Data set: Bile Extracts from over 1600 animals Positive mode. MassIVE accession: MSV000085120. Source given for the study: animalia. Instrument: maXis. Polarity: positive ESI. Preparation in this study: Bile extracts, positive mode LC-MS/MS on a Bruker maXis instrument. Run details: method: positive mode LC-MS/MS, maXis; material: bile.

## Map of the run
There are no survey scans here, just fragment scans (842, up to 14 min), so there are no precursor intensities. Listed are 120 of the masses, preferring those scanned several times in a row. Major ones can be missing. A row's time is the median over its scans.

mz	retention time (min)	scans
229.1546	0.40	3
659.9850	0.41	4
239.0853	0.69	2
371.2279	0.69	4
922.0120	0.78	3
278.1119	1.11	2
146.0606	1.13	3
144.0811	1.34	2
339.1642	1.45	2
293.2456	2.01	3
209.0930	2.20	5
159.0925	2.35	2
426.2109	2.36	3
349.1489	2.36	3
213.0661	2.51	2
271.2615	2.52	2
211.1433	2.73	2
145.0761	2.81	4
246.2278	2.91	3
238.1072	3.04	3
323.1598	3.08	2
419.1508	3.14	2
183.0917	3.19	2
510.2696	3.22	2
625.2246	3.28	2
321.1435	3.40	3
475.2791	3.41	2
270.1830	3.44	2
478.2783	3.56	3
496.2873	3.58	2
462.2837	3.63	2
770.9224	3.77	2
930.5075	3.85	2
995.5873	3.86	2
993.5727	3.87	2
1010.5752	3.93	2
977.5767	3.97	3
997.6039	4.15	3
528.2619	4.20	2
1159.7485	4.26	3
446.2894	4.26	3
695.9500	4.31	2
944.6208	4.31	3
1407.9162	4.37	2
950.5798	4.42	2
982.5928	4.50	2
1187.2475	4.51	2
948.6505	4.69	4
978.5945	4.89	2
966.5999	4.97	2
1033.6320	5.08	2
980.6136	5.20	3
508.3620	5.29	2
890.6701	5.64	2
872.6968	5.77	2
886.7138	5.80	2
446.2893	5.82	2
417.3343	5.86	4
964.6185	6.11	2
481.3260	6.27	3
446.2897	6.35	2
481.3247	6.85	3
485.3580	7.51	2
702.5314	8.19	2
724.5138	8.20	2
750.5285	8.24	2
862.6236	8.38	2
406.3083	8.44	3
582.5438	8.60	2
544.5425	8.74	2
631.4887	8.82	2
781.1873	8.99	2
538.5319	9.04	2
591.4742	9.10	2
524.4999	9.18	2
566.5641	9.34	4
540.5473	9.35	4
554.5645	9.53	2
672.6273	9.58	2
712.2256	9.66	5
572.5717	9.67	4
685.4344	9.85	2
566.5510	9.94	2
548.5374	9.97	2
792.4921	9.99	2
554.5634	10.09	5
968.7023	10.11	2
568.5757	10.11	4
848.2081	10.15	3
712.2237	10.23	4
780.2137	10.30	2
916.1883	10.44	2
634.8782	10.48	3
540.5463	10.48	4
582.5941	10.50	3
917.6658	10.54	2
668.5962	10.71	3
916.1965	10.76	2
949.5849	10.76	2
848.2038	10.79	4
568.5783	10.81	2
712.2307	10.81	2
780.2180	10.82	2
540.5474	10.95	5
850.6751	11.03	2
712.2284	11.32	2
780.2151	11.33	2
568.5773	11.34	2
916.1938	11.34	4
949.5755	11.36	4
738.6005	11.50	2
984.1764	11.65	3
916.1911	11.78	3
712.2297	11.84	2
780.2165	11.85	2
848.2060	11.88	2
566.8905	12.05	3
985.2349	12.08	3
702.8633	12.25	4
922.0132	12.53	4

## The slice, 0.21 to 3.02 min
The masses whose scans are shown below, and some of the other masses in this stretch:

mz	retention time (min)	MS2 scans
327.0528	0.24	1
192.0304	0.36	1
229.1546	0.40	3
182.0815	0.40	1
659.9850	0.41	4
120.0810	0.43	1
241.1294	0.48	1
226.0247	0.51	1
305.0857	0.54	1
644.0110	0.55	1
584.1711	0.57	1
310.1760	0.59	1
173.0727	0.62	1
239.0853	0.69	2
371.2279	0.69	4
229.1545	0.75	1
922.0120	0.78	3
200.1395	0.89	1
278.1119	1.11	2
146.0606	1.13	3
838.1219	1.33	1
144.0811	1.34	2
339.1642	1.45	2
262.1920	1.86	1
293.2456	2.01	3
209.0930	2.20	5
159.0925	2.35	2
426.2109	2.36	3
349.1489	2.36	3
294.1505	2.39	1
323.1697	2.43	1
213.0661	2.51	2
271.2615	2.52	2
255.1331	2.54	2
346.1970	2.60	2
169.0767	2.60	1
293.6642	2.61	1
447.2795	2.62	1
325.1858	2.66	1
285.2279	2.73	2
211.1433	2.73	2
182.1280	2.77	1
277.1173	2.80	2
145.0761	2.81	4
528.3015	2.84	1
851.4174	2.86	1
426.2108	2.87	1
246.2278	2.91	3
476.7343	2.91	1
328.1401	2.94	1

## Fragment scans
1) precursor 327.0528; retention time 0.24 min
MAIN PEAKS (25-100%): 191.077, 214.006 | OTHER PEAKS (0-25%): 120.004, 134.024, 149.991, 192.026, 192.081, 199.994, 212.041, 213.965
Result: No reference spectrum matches. Formula candidates: C14H11F3N2O2P+ 0.61. Top candidate: [M+H]+ of C14H10F3N2O2P.

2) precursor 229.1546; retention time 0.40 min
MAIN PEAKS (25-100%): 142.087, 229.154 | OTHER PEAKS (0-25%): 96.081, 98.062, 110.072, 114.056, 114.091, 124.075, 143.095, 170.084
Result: Tentatively Tmap, CC(C(=O)N1CCCC1C(=O)[O-])[N+](C)(C)C (C11H21N2O3, [M]+).
Candidates, with the chance of each:
  0.69 Tmap, CC(C(=O)N1CCCC1C(=O)[O-])[N+](C)(C)C as [M]+
  0.03 C[N+](C)(C)CCC(=O)N1CCCC1C(=O)O as [M]+ (in silico)
  0.28 none of these

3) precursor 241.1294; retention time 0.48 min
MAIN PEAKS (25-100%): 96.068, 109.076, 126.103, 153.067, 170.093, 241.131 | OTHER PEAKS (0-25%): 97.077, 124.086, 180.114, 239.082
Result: [M+H]+ of C10H16N4O3. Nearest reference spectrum Anserine, C(Cc1cncn1C)(NC(=O)CCN)C(=O)O; the fit is partial, so an isomer is as likely. (Organic acids and derivatives > Peptidomimetics)

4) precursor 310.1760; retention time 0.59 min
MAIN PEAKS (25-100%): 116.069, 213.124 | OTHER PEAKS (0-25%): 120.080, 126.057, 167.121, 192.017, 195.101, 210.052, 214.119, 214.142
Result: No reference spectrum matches. Formula candidates: C15H24N3O4+ 0.27. By mass alone: 116.069 C5H10NO2+.

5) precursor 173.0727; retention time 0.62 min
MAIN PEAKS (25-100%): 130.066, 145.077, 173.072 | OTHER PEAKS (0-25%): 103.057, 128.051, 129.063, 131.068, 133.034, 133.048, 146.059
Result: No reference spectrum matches. No formula scored well. Precursor loses CO to 145.077, CH3NO to 128.051. By mass alone: 130.066 C9H8N+.

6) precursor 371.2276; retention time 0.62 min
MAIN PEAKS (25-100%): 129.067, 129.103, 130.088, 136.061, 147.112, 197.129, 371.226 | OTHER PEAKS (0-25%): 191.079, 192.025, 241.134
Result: C17H31N4O5+; most likely C17H30N4O5 as [M+H]+. No structure assigned. This scan alone may not settle the call.
Candidates for C17H30N4O5 [M+H]+, with the chance of each:
  0.10 Pyroglutamylisoleucyllysine, CCC(C)C(NC(=O)C1CCC(=O)N1)C(=O)NC(CCCCN)C(=O)O
  0.09 PyroGlu-Leu-Lys, CC(C)CC(NC(=O)C1CCC(=O)N1)C(=O)NC(CCCCN)C(=O)O
  0.81 none of these

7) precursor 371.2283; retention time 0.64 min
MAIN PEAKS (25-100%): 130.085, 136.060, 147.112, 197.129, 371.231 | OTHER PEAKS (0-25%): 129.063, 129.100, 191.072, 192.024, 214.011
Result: C17H31N4O5+; most likely C17H30N4O5 as [M+H]+. No structure assigned. This scan alone may not settle the call.
Candidates for C17H30N4O5 [M+H]+, with the chance of each:
  0.22 Pyroglutamylisoleucyllysine, CCC(C)C(NC(=O)C1CCC(=O)N1)C(=O)NC(CCCCN)C(=O)O
  0.17 PyroGlu-Leu-Lys, CC(C)CC(NC(=O)C1CCC(=O)N1)C(=O)NC(CCCCN)C(=O)O
  0.61 none of these

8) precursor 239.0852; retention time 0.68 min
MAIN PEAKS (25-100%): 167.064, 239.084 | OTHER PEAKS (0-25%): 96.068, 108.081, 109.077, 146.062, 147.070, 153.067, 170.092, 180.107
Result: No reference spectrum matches. Formula candidates: C11H15N2O2S+ 0.11. By mass alone: 109.077 C6H9N2+, 108.081 C7H10N+.

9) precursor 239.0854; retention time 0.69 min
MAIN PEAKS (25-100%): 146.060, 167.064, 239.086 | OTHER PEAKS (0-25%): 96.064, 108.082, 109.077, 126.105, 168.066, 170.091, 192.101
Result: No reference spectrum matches. Formula candidates: C11H15N2O2S+ 0.08. By mass alone: 109.077 C6H9N2+, 108.082 C7H10N+.

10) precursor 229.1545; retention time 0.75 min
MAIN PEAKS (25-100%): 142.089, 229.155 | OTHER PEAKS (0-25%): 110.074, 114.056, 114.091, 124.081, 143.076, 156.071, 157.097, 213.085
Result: Ion formula C11H21N2O3+; adduct and structure open. This scan alone may not settle the call.

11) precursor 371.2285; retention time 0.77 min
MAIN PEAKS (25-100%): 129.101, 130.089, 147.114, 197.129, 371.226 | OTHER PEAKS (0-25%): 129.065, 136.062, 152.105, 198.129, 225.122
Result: C17H31N4O5+; most likely C17H30N4O5 as [M+H]+. No structure assigned.
Candidates for C17H30N4O5 [M+H]+, with the chance of each:
  0.23 Pyroglutamylisoleucyllysine, CCC(C)C(NC(=O)C1CCC(=O)N1)C(=O)NC(CCCCN)C(=O)O
  0.18 PyroGlu-Leu-Lys, CC(C)CC(NC(=O)C1CCC(=O)N1)C(=O)NC(CCCCN)C(=O)O
  0.59 none of these

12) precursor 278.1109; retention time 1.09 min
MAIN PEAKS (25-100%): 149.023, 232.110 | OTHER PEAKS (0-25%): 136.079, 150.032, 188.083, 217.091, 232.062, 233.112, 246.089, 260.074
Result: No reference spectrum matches. Formula candidates: C13H16N3O4+ 0.09.

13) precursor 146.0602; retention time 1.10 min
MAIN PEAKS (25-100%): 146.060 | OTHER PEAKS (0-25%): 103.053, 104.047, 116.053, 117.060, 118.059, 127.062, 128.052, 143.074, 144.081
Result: Ion formula C9H8NO+; adduct and structure open.

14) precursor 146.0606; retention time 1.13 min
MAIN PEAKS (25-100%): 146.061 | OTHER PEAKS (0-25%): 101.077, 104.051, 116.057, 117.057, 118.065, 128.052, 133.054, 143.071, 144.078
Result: Ion formula probably C9H8NO+.

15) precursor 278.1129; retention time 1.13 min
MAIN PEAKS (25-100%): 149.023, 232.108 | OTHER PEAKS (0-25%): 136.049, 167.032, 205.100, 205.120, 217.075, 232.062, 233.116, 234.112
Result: Ion formula probably C13H16N3O4+.

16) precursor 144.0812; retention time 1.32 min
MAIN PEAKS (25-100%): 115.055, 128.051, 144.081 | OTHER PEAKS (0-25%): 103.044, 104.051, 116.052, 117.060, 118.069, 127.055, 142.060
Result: Ion formula probably C10H10N+.

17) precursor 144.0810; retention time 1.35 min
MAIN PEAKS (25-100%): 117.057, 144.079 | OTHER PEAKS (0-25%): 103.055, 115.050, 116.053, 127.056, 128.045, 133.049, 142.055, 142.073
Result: Ion formula C10H10N+; adduct and structure open.

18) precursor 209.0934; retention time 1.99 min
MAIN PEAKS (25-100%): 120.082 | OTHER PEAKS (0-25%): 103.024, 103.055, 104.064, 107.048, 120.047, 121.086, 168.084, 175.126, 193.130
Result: C10H13N2O3+; most likely C10H12N2O3 as [M+H]+. No structure assigned. Class: Carboxylic acids and derivatives. This scan alone may not settle the call.
Candidates for C10H12N2O3 [M+H]+, with the chance of each:
  0.37 N-carbamoylphenylalanine, NC(=O)NC(Cc1ccccc1)C(=O)O
  0.63 none of these

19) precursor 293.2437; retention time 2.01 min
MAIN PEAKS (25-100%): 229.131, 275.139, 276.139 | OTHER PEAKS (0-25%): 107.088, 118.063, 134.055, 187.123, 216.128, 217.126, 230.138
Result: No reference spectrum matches. No formula scored well.

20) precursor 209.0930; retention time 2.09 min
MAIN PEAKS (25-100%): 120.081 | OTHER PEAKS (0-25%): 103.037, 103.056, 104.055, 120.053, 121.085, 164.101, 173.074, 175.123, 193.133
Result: C10H13N2O3+; most likely C10H12N2O3 as [M+H]+. No structure assigned. Class: Carboxylic acids and derivatives.
Candidates for C10H12N2O3 [M+H]+, with the chance of each:
  0.46 N-carbamoylphenylalanine, NC(=O)NC(Cc1ccccc1)C(=O)O
  0.54 none of these

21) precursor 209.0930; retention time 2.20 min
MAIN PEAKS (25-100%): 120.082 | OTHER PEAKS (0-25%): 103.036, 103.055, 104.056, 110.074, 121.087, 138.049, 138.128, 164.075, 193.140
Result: C10H13N2O3+; most likely C10H12N2O3 as [M+H]+. No structure assigned. Class: Carboxylic acids and derivatives.
Candidates for C10H12N2O3 [M+H]+, with the chance of each:
  0.46 N-carbamoylphenylalanine, NC(=O)NC(Cc1ccccc1)C(=O)O
  0.54 none of these

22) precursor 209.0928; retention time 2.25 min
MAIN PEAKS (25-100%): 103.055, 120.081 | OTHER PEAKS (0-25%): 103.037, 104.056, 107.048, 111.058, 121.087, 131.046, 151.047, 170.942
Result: C10H13N2O3+; most likely C10H12N2O3 as [M+H]+. No structure assigned. This scan alone may not settle the call.
Candidates for C10H12N2O3 [M+H]+, with the chance of each:
  0.37 N-carbamoylphenylalanine, NC(=O)NC(Cc1ccccc1)C(=O)O
  0.63 none of these

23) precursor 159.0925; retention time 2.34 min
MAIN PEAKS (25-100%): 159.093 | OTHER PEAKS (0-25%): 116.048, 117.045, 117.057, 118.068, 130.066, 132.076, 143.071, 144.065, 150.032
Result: Ion formula C10H11N2+; adduct and structure open.

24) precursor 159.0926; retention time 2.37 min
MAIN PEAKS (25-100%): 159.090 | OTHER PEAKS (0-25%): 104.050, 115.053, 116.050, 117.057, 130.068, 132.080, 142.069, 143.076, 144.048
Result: C10H11N2+; most likely C10H10N2 as [M+H]+. No structure assigned.
Candidates for C10H10N2 [M+H]+, with the chance of each:
  0.39 1,2,3,4-tetrahydropyrrolo[2,3-b]indole, c1ccc2c3c([nH]c2c1)NCC3
  0.10 3-(aziridin-2-yl)-1H-indole, c1ccc2c(C3CN3)c[nH]c2c1
  0.06 2-(1H-indol-3-yl)ethanimine, N=CCc1c[nH]c2ccccc12
  0.45 none of these

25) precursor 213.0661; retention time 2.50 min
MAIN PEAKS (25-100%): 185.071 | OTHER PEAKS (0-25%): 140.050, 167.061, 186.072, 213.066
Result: C12H9N2O2+; most likely C12H8N2O2 as [M+H]+. No structure assigned.
Candidates for C12H8N2O2 [M+H]+, with the chance of each:
  0.24 9H-pyrido[3,4-b]indole-3-carboxylic acid, O=C(O)c1cc2c(cn1)[nH]c1ccccc12
  0.05 1,6-Phenazinediol, O=c1cccc2[nH]c3c(O)cccc3nc1-2
  0.71 none of these

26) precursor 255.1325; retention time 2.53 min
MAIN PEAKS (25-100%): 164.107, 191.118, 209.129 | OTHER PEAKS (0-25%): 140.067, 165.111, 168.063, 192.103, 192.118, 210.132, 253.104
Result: Ion formula probably C12H19N2O4+.

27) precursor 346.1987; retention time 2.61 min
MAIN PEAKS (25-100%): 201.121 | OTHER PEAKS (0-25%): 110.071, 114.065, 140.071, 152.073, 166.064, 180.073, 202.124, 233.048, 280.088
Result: Ion formula probably C15H28N3O6+. This scan alone may not settle the call.
Candidates for C15H27N3O6 [M+H]+, with the chance of each:
  0.09 Leu-Asp-Val, CC(C)CC(N)C(=O)NC(CC(=O)O)C(=O)NC(C(=O)O)C(C)C
  0.04 Val-Asp-Ile, CCC(C)C(NC(=O)C(CC(=O)O)NC(=O)C(N)C(C)C)C(=O)O
  0.03 Val-Asp-Leu, CC(C)CC(NC(=O)C(CC(=O)O)NC(=O)C(N)C(C)C)C(=O)O
  0.84 none of these

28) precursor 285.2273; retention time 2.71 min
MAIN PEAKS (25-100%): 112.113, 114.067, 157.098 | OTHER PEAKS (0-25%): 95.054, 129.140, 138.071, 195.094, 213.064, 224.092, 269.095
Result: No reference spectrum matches. No formula scored well. By mass alone: 129.140 C7H17N2+, 112.113 C7H14N+.

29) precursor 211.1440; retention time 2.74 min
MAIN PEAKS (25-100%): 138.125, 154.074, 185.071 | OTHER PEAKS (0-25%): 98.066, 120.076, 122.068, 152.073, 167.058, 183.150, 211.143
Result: Ion formula probably C11H19N2O2+. Much of the strong signal is not assigned to this ion.

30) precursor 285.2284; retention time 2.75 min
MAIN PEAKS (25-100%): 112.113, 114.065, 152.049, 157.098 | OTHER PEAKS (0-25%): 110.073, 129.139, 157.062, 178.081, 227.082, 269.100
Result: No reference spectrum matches. Formula candidates: C14H29N4O2+ 0.23. By mass alone: 129.139 C7H17N2+, 112.113 C7H14N+.

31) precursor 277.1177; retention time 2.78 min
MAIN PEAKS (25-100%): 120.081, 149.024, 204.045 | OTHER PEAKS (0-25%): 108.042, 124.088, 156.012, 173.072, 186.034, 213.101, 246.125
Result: C14H17N2O4+; most likely C14H16N2O4 as [M+H]+. No structure assigned.
Candidates for C14H18N2O5 [M+H-H2O]+, with the chance of each:
  0.10 Aspartame, COC(=O)C(Cc1ccccc1)NC(=O)C(N)CC(=O)O
  0.04 Glutamylphenylalanine, NC(CCC(=O)NC(Cc1ccccc1)C(=O)O)C(=O)O
  0.86 none of these

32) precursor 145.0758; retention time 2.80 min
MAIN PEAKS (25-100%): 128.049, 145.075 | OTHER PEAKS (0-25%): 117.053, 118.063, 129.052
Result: Tentatively 4-Aminoquinoline, Nc1ccnc2ccccc12 (C9H8N2, [M+H]+). Class: Quinolines and derivatives.
Candidates for C9H8N2 [M+H]+, with the chance of each:
  0.58 4-Aminoquinoline, Nc1ccnc2ccccc12
  0.15 2-aminoquinoline, Nc1ccc2ccccc2n1
  0.27 none of these

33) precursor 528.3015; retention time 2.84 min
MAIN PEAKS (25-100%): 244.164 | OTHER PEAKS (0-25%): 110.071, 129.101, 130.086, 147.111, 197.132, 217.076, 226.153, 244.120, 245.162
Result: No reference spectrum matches. No formula scored well. By mass alone: 147.111 C6H15N2O2+.

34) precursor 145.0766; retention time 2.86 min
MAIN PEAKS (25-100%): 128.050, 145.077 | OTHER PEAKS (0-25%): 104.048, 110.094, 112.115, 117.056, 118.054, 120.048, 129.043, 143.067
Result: Tentatively 4-Aminoquinoline, Nc1ccnc2ccccc12 (C9H8N2, [M+H]+). This scan alone may not settle the call.
Candidates for C9H8N2 [M+H]+, with the chance of each:
  0.54 4-Aminoquinoline, Nc1ccnc2ccccc12
  0.13 2-aminoquinoline, Nc1ccc2ccccc2n1
  0.33 none of these

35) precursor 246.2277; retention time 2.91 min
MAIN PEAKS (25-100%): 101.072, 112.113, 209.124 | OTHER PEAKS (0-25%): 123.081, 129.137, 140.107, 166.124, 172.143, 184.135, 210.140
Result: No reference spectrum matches. No formula scored well. By mass alone: 129.137 C7H17N2+, 101.072 C4H9N2O+.

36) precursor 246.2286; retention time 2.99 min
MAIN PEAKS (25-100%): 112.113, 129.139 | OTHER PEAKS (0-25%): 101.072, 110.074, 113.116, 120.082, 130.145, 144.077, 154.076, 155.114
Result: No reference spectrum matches. No formula scored well. By mass alone: 129.139 C7H17N2+, 101.072 C4H9N2O+.

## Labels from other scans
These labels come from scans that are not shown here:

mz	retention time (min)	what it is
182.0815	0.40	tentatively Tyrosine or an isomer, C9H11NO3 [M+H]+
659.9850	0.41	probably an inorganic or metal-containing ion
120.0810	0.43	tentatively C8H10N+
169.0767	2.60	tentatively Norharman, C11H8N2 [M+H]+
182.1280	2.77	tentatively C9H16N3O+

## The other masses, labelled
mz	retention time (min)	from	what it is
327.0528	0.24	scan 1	unknown
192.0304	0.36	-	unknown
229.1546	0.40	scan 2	tentatively Tmap, C11H21N2O3 [M]+
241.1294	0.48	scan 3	tentatively Anserine or an isomer, C10H16N4O3 [M+H]+
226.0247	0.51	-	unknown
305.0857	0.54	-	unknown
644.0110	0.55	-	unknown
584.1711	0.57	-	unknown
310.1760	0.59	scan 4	unknown
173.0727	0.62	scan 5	unknown
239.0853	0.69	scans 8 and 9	unknown
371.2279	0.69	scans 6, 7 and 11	probably C17H30N4O5 [M+H]+
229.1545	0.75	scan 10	probably C11H21N2O3+
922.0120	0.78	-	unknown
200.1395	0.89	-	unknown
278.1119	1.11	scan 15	tentatively C13H16N3O4+
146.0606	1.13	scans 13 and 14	probably C9H8NO+
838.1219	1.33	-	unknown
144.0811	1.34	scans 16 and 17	tentatively C10H10N+
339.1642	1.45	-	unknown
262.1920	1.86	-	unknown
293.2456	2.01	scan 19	unknown
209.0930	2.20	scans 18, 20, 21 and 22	probably C10H12N2O3 [M+H]+
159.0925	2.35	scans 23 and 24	probably C10H10N2 [M+H]+
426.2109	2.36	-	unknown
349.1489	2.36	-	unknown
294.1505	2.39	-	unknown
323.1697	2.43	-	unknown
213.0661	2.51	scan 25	probably C12H8N2O2 [M+H]+
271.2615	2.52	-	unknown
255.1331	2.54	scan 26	tentatively C12H19N2O4+
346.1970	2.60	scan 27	tentatively C15H28N3O6+
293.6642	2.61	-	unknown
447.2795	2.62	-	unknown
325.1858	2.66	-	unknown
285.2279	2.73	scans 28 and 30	unknown
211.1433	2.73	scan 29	tentatively C11H19N2O2+ (the spectrum may be mixed)
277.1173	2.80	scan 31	probably C14H16N2O4 [M+H]+
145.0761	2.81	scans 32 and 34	tentatively 4-Aminoquinoline, C9H8N2 [M+H]+
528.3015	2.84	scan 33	unknown
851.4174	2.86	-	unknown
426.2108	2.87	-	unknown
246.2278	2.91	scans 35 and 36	unknown
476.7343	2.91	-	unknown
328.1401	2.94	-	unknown